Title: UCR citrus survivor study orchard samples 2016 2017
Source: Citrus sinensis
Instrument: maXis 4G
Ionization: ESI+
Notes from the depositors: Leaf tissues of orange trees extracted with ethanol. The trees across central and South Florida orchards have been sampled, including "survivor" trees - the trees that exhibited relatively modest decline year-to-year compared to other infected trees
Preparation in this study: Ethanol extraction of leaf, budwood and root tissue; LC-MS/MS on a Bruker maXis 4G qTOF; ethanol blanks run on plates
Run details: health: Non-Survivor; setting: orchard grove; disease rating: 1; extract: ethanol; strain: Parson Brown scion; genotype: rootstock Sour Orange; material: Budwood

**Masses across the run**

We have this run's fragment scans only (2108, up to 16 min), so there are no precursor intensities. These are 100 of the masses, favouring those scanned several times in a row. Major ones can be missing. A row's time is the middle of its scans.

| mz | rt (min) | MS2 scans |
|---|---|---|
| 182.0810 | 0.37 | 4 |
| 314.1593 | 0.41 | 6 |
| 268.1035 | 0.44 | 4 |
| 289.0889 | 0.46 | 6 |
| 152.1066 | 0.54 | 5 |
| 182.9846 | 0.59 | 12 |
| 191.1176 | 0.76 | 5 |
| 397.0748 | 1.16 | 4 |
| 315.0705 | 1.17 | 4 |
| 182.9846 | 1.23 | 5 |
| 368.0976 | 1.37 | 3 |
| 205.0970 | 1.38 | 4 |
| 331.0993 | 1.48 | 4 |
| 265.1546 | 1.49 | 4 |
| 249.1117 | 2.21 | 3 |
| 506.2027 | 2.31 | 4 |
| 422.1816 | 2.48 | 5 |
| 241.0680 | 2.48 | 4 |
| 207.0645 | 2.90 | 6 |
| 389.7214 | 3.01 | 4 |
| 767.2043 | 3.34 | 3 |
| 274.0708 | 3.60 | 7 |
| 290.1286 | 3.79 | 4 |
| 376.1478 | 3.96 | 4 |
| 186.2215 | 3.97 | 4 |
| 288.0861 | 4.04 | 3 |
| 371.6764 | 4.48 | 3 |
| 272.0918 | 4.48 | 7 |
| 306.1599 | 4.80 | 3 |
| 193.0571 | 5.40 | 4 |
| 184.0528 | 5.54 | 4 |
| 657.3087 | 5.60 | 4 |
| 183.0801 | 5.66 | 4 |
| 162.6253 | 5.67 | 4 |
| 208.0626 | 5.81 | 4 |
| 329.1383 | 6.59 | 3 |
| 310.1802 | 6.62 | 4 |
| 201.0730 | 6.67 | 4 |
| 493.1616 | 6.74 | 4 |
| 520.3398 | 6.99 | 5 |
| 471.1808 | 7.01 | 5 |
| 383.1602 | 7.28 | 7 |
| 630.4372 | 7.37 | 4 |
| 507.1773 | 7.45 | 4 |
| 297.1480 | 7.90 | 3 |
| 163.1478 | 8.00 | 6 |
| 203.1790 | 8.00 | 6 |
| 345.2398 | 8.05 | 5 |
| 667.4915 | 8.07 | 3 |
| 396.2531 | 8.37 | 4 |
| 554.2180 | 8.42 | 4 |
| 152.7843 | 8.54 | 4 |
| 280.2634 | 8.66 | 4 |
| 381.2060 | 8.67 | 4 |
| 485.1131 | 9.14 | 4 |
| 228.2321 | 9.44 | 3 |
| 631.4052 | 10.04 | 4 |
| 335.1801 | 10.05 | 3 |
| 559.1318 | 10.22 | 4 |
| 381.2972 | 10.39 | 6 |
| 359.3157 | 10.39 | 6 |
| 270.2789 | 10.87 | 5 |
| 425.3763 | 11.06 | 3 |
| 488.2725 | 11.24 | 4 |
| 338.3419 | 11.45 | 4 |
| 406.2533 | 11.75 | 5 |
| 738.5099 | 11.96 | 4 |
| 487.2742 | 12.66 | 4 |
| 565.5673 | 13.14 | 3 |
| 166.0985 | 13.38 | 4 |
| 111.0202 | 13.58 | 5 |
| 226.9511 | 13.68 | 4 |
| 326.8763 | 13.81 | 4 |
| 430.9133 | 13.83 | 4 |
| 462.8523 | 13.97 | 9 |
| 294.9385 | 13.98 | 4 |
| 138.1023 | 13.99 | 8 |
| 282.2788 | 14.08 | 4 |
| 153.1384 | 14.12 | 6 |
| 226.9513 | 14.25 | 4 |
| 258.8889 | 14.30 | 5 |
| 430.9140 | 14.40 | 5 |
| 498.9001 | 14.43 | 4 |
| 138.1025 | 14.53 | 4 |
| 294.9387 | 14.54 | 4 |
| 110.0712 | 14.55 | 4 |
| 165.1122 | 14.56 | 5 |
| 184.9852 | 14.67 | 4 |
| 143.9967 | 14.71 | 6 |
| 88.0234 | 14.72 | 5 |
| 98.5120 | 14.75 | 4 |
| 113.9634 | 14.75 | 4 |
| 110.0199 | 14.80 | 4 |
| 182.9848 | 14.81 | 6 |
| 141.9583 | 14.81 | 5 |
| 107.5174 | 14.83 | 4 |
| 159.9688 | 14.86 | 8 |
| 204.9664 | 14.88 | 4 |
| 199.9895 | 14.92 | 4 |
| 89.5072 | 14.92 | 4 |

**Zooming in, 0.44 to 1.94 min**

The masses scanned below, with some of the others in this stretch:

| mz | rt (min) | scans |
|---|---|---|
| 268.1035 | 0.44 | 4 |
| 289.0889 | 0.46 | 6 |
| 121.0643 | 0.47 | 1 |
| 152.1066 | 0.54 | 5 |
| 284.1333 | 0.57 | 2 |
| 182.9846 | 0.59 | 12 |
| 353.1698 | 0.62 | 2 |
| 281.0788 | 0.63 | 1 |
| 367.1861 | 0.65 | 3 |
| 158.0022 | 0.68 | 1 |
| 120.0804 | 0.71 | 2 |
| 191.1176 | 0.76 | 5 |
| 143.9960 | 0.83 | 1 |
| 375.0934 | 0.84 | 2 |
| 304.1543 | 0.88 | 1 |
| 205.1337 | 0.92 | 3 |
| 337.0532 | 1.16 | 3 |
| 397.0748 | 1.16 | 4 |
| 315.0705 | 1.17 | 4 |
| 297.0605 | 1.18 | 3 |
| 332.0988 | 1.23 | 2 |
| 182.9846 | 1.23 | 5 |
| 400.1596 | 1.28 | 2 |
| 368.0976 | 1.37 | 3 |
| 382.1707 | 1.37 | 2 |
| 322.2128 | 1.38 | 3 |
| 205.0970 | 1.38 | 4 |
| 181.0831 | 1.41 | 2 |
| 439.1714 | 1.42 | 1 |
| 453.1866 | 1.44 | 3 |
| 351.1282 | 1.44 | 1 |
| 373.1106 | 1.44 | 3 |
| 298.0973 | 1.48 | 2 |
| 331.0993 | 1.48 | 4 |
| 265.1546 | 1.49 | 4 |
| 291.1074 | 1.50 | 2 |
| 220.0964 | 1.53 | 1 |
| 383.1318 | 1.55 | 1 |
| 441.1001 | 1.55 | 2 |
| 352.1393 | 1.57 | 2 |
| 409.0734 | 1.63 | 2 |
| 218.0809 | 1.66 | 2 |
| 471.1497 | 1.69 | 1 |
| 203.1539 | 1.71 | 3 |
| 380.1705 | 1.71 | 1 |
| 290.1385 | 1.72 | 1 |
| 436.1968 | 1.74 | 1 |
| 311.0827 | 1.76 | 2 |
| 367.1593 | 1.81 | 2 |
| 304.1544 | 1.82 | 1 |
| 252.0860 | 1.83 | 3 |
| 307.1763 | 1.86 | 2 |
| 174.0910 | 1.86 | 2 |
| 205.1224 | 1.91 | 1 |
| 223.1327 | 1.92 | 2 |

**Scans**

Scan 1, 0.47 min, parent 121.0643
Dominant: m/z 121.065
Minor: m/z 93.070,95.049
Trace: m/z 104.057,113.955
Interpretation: The ion is C8H9O+. Possibly formed in the source.
Annotated peaks:
93.070 C7H9+
95.049 C6H7O+
121.065 precursor

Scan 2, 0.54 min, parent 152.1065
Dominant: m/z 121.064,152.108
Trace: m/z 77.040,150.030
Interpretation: The ion is C9H14NO+.
Annotated peaks:
121.064 C8H9O+
152.108 precursor

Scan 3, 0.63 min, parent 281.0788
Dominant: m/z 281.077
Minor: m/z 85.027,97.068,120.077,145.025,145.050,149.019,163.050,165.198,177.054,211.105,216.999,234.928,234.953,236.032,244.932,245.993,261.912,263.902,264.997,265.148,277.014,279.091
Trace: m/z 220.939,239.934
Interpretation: The ion is C15H14NaO4+. Another ion of the same compound would help confirm this.

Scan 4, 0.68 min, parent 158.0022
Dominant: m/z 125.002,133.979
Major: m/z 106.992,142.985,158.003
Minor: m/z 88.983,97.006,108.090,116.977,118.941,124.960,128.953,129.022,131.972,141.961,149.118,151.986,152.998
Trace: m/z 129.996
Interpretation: Reads as inorganic or metal-containing ion. A better scan would help confirm this.

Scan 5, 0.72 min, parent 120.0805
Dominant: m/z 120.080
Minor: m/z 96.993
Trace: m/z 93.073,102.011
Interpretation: The ion is C8H10N+. A better scan would help confirm this.

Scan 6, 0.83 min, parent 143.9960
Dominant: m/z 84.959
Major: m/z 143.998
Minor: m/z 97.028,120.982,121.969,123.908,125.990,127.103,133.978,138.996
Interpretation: Reads as inorganic or metal-containing ion.

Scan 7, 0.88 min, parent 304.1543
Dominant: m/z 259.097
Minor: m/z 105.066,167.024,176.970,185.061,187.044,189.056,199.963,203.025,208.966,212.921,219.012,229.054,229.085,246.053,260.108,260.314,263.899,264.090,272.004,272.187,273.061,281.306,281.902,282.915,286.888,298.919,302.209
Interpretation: Tentative composition C17H22NO4+.

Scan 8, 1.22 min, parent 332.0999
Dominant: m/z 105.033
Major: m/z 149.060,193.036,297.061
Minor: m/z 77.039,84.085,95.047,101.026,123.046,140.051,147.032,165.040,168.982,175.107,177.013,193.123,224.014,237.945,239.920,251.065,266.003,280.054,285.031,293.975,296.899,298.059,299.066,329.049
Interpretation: By mass alone: 77.039 C6H5+.

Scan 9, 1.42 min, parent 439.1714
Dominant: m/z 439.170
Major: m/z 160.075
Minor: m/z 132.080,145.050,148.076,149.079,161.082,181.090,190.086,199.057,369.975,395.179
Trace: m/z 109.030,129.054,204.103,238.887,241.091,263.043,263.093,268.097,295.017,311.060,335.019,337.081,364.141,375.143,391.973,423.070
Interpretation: C20H27N2O9+; most likely C20H26N2O9 as [M+H]+. No structure assigned. A better scan would help confirm this.
Candidates for C20H26N2O9 [M+H]+, with the chance of each:
CNCCc1c[nH]c2ccc(OC3OC(COC(=O)CC(=O)O)C(O)C(O)C3O)cc12 (in silico) 14%
something else 86%
Annotated peaks:
129.054 C6H9O3+
132.080 C9H10N+
145.050 C6H9O4+
148.076 C9H10NO+
160.075 C10H10NO+
190.086 C11H12NO2+
199.057 C4H11N2O7+
204.103 C12H14NO2+
241.091 C8H17O8+
337.081 C18H13N2O5+
439.170 precursor

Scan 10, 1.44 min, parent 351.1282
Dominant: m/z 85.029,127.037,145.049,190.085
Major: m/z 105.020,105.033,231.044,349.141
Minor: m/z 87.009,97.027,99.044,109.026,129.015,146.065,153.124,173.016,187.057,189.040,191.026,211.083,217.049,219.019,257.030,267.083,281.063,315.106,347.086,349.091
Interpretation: The ion is C14H23O10+.

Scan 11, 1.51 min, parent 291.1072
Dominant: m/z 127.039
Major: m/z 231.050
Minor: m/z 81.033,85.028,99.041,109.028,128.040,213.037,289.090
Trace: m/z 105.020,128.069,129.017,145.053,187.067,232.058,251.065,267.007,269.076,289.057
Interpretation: The ion is C12H19O8+. Likely class: Organooxygen compounds.
Candidates for C12H20O9 [M+H-H2O]+, with the chance of each:
CC(C)OC1OC(COC(=O)CC(=O)O)C(O)C(O)C1O (in silico) 18%
something else 82%
Annotated peaks:
81.033 C5H5O+
85.028 C4H5O2+
109.028 C6H5O2+
127.039 C6H7O3+
129.017 C5H5O4+
231.050 C9H11O7+

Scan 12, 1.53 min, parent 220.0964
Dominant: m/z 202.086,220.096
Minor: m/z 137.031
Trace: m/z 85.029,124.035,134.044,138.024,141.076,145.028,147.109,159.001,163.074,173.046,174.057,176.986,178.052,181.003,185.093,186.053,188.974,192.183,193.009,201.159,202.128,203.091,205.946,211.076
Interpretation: The ion is C12H14NO3+.
Annotated peaks:
202.086 C12H12NO2+
220.096 precursor

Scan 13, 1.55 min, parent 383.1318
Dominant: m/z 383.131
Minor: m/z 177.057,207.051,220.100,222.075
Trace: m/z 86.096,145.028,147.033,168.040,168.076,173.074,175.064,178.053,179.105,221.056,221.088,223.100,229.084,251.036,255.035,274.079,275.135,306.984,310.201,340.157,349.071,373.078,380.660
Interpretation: By mass alone: 168.040 C6H6N3O3+, 86.096 C5H12N+.

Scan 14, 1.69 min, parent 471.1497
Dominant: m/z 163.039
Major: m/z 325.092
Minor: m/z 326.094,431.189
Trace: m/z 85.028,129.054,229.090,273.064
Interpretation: C21H27O12+; most likely C21H26O12 as [M+H]+. No structure assigned.
Candidates for C21H26O12 [M+H]+, with the chance of each:
CC1OC(OCC2OC(Oc3ccc4ccc(=O)oc4c3)C(O)C(O)C2O)C(O)C(O)C1O 43%
CC1OC(OC2C(Oc3ccc4ccc(=O)oc4c3)OC(CO)C(O)C2O)C(O)C(O)C1O 6%
something else 51%
Annotated peaks:
85.028 C4H5O2+
163.039 C9H7O3+
325.092 C15H17O8+

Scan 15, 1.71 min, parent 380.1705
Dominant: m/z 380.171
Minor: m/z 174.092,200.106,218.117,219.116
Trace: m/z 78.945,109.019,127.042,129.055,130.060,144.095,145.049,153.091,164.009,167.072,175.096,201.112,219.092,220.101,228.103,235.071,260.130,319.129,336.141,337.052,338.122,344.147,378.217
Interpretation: C19H26NO7+; most likely C19H25NO7 as [M+H]+. No structure assigned.
Annotated peaks:
127.042 C9H5N+•
129.055 C6H9O3+
145.049 C6H9O4+
153.091 C9H13O2+
174.092 C11H12NO+
200.106 C13H14NO+
218.117 C13H16NO2+
219.116 C17H15+
338.122 C16H20NO7+
380.171 precursor

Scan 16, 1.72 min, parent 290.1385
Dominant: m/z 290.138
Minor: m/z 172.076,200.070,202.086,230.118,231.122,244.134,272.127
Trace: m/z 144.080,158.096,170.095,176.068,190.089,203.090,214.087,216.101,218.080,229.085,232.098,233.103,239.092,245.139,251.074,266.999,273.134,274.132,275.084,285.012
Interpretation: C16H20NO4+; most likely C16H19NO4 as [M+H]+. No structure assigned. Likely class: Quinolines and derivatives.
Annotated peaks:
144.080 C10H10N+
158.096 C11H12N+
172.076 C11H10NO+
200.070 C12H10NO2+
202.086 C12H12NO2+
214.087 C13H12NO2+
216.101 C13H14NO2+
218.080 C12H12NO3+
229.085 C14H13O3+
230.118 C14H16NO2+
272.127 C16H18NO3+
290.138 precursor

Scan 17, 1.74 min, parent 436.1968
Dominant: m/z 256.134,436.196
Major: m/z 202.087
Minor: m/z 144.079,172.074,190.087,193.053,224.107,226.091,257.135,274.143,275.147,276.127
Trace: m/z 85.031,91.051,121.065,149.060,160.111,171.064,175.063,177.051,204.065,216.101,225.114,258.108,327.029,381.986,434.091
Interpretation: C22H30NO8+; most likely C22H29NO8 as [M+H]+. No structure assigned. Likely class: Quinolines and derivatives.
Annotated peaks:
121.065 C8H9O+
149.060 C9H9O2+
171.064 C8H11O4+
190.087 C11H12NO2+
202.087 C12H12NO2+
204.065 C11H10NO3+
216.101 C13H14NO2+
224.107 C15H14NO+
256.134 C16H18NO2+
274.143 C16H20NO3+
436.196 precursor

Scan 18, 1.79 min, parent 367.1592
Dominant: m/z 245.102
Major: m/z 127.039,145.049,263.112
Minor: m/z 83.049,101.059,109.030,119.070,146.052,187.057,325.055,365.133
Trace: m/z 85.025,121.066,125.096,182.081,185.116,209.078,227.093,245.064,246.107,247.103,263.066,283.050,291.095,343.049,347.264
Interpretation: C15H27O10+; most likely C15H26O10 as [M+H]+. No structure assigned.
Annotated peaks:
83.049 C5H7O+
101.059 C5H9O2+
119.070 C5H11O3+
127.039 C6H7O3+
145.049 C6H9O4+
245.102 C11H17O6+
263.112 C11H19O7+

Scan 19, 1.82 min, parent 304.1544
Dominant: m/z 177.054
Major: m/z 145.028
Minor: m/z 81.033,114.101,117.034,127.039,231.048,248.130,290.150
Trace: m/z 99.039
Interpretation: The ion is C17H22NO4+.
Annotated peaks:
81.033 C5H5O+
117.034 C8H5O+
127.039 C6H7O3+
145.028 C9H5O2+
177.054 C10H9O3+

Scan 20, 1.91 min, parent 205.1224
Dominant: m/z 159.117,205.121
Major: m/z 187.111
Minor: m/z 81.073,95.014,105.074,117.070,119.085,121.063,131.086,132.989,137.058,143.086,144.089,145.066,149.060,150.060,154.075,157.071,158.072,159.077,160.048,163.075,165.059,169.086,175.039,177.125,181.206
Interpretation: The ion is C13H17O2+.
Annotated peaks:
117.070 C9H9+
119.085 C9H11+
131.086 C10H11+
143.086 C11H11+
149.060 C9H9O2+
158.072 C11H10O+•
159.117 C12H15+
163.075 C10H11O2+
187.111 C13H15O+
205.121 precursor

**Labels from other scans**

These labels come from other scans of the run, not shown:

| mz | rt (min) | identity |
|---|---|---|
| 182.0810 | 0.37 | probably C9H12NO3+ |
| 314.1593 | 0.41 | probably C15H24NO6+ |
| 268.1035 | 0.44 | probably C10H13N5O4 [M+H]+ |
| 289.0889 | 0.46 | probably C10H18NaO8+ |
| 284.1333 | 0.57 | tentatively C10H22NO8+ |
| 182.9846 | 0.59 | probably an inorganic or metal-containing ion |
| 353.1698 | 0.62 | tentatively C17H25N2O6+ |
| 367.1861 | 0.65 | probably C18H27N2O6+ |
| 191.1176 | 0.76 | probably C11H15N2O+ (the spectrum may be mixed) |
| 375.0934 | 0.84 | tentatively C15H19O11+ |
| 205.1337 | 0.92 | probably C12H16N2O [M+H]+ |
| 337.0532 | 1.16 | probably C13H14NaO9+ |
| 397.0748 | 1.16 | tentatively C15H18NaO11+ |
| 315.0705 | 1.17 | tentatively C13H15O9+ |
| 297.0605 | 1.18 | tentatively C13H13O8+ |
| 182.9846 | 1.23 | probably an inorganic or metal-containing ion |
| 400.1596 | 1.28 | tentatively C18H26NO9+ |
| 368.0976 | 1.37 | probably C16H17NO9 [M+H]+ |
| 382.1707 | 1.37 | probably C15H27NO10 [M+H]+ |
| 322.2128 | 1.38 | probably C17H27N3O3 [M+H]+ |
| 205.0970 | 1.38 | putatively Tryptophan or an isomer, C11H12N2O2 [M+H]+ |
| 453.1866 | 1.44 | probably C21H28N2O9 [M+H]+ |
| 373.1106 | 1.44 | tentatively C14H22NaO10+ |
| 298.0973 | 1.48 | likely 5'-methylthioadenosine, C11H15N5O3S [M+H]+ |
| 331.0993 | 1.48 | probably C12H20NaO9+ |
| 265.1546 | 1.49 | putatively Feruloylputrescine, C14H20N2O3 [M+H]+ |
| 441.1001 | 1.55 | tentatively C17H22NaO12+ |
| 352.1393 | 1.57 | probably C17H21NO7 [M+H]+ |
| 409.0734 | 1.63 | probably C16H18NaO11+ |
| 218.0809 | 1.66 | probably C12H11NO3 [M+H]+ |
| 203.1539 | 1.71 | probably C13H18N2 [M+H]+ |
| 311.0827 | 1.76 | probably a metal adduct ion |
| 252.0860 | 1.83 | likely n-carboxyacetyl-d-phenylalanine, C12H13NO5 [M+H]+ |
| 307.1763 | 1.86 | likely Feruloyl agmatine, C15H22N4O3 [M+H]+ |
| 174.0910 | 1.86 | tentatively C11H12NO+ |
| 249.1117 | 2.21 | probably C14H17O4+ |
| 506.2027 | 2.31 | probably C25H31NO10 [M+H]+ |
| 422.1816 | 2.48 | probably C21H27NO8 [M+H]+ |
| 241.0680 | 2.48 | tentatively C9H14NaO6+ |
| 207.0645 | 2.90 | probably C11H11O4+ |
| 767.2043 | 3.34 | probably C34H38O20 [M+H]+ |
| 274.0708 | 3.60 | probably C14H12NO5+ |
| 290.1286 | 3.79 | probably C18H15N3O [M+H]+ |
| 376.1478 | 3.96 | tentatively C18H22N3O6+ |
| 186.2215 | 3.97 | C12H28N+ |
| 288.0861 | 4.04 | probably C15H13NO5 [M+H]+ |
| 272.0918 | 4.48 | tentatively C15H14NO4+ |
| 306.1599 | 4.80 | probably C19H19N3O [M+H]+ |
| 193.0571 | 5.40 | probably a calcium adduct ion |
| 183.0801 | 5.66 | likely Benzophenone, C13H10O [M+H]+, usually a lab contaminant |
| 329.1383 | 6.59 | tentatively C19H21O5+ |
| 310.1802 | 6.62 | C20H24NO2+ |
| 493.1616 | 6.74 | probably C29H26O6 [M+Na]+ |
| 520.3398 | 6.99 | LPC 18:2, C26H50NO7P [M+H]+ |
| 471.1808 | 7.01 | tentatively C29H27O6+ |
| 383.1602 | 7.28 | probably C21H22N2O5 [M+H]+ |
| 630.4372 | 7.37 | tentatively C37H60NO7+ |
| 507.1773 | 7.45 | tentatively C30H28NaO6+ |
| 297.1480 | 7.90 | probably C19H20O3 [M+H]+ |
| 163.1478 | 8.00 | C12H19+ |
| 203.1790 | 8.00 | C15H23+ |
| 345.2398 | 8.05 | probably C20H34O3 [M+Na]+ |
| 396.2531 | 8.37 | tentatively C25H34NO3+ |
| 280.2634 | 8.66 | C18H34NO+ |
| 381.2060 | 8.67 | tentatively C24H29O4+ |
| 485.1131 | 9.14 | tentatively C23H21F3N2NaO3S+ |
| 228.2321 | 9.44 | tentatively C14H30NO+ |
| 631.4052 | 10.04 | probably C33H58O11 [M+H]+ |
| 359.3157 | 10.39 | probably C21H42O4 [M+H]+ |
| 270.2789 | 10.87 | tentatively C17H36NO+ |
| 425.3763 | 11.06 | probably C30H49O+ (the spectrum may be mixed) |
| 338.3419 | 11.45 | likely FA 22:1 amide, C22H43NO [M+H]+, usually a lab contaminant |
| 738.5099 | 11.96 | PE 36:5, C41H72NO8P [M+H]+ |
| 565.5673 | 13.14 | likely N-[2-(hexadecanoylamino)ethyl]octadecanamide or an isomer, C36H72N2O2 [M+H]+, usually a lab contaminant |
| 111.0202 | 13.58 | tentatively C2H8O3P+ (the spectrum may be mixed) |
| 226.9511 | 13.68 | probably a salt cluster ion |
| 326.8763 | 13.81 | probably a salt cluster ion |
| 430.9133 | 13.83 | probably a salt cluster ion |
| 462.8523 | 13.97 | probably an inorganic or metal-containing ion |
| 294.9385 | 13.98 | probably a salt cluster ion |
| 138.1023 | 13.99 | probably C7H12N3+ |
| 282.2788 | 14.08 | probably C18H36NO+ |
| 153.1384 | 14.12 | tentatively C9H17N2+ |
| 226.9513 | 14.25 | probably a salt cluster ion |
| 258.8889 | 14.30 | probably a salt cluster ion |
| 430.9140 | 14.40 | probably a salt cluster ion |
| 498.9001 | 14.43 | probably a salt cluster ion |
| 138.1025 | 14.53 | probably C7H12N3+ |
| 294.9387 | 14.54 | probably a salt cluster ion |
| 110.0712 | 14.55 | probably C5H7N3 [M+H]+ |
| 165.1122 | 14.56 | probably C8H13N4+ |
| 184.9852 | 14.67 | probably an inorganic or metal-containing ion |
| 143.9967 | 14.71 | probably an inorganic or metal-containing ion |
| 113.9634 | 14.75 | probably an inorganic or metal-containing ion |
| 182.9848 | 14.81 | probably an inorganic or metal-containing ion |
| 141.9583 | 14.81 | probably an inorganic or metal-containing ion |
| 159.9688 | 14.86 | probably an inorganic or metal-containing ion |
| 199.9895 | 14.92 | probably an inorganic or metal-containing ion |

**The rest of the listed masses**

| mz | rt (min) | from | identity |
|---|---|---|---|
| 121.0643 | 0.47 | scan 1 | C8H9O+ |
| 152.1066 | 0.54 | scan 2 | C9H14NO+ |
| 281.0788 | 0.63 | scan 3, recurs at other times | probably C15H14NaO4+ (perhaps background, or a peak's tail) |
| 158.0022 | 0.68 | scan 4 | probably an inorganic or metal-containing ion |
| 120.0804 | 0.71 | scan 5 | probably C8H10N+ |
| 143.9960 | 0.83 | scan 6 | probably an inorganic or metal-containing ion |
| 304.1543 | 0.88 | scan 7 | tentatively C17H22NO4+ |
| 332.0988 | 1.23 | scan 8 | unknown |
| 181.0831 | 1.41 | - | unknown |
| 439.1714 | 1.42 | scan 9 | probably C20H26N2O9 [M+H]+ |
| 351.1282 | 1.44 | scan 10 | probably C14H23O10+ |
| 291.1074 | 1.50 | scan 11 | C12H19O8+ |
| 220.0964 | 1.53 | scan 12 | C12H14NO3+ |
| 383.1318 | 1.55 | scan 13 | unknown |
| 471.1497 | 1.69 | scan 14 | probably C21H26O12 [M+H]+ |
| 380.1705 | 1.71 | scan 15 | probably C19H25NO7 [M+H]+ |
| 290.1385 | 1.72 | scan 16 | probably C16H19NO4 [M+H]+ |
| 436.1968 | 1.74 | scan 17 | probably C22H29NO8 [M+H]+ |
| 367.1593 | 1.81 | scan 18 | probably C15H26O10 [M+H]+ |
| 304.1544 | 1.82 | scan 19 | C17H22NO4+ |
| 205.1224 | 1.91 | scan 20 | C13H17O2+ |
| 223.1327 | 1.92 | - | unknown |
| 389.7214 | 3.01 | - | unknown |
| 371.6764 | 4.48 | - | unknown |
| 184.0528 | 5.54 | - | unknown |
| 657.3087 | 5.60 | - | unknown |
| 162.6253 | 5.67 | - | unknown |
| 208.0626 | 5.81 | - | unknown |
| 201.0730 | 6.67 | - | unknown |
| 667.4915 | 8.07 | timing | probably [2M+Na]+ of the molecule that gives 345.2398 (C20H34O3) |
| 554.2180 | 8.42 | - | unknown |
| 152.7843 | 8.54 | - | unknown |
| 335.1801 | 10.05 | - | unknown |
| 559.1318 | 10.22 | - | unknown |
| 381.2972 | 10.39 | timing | probably [M+Na]+ of the molecule that gives 359.3157 (C21H42O4) |
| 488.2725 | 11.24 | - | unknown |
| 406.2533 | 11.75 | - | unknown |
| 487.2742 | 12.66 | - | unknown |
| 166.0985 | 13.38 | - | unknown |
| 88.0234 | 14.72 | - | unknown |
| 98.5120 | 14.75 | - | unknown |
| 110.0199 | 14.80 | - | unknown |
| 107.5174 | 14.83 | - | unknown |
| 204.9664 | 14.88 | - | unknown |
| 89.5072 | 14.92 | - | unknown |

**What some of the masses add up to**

- At 8.05 min, 2 masses probably come from one molecule, C20H34O3: 345.2398 [M+Na]+ and 667.4915 [2M+Na]+.
- At 10.39 min, 2 masses probably come from one molecule, C21H42O4: 359.3157 [M+H]+ and 381.2972 [M+Na]+.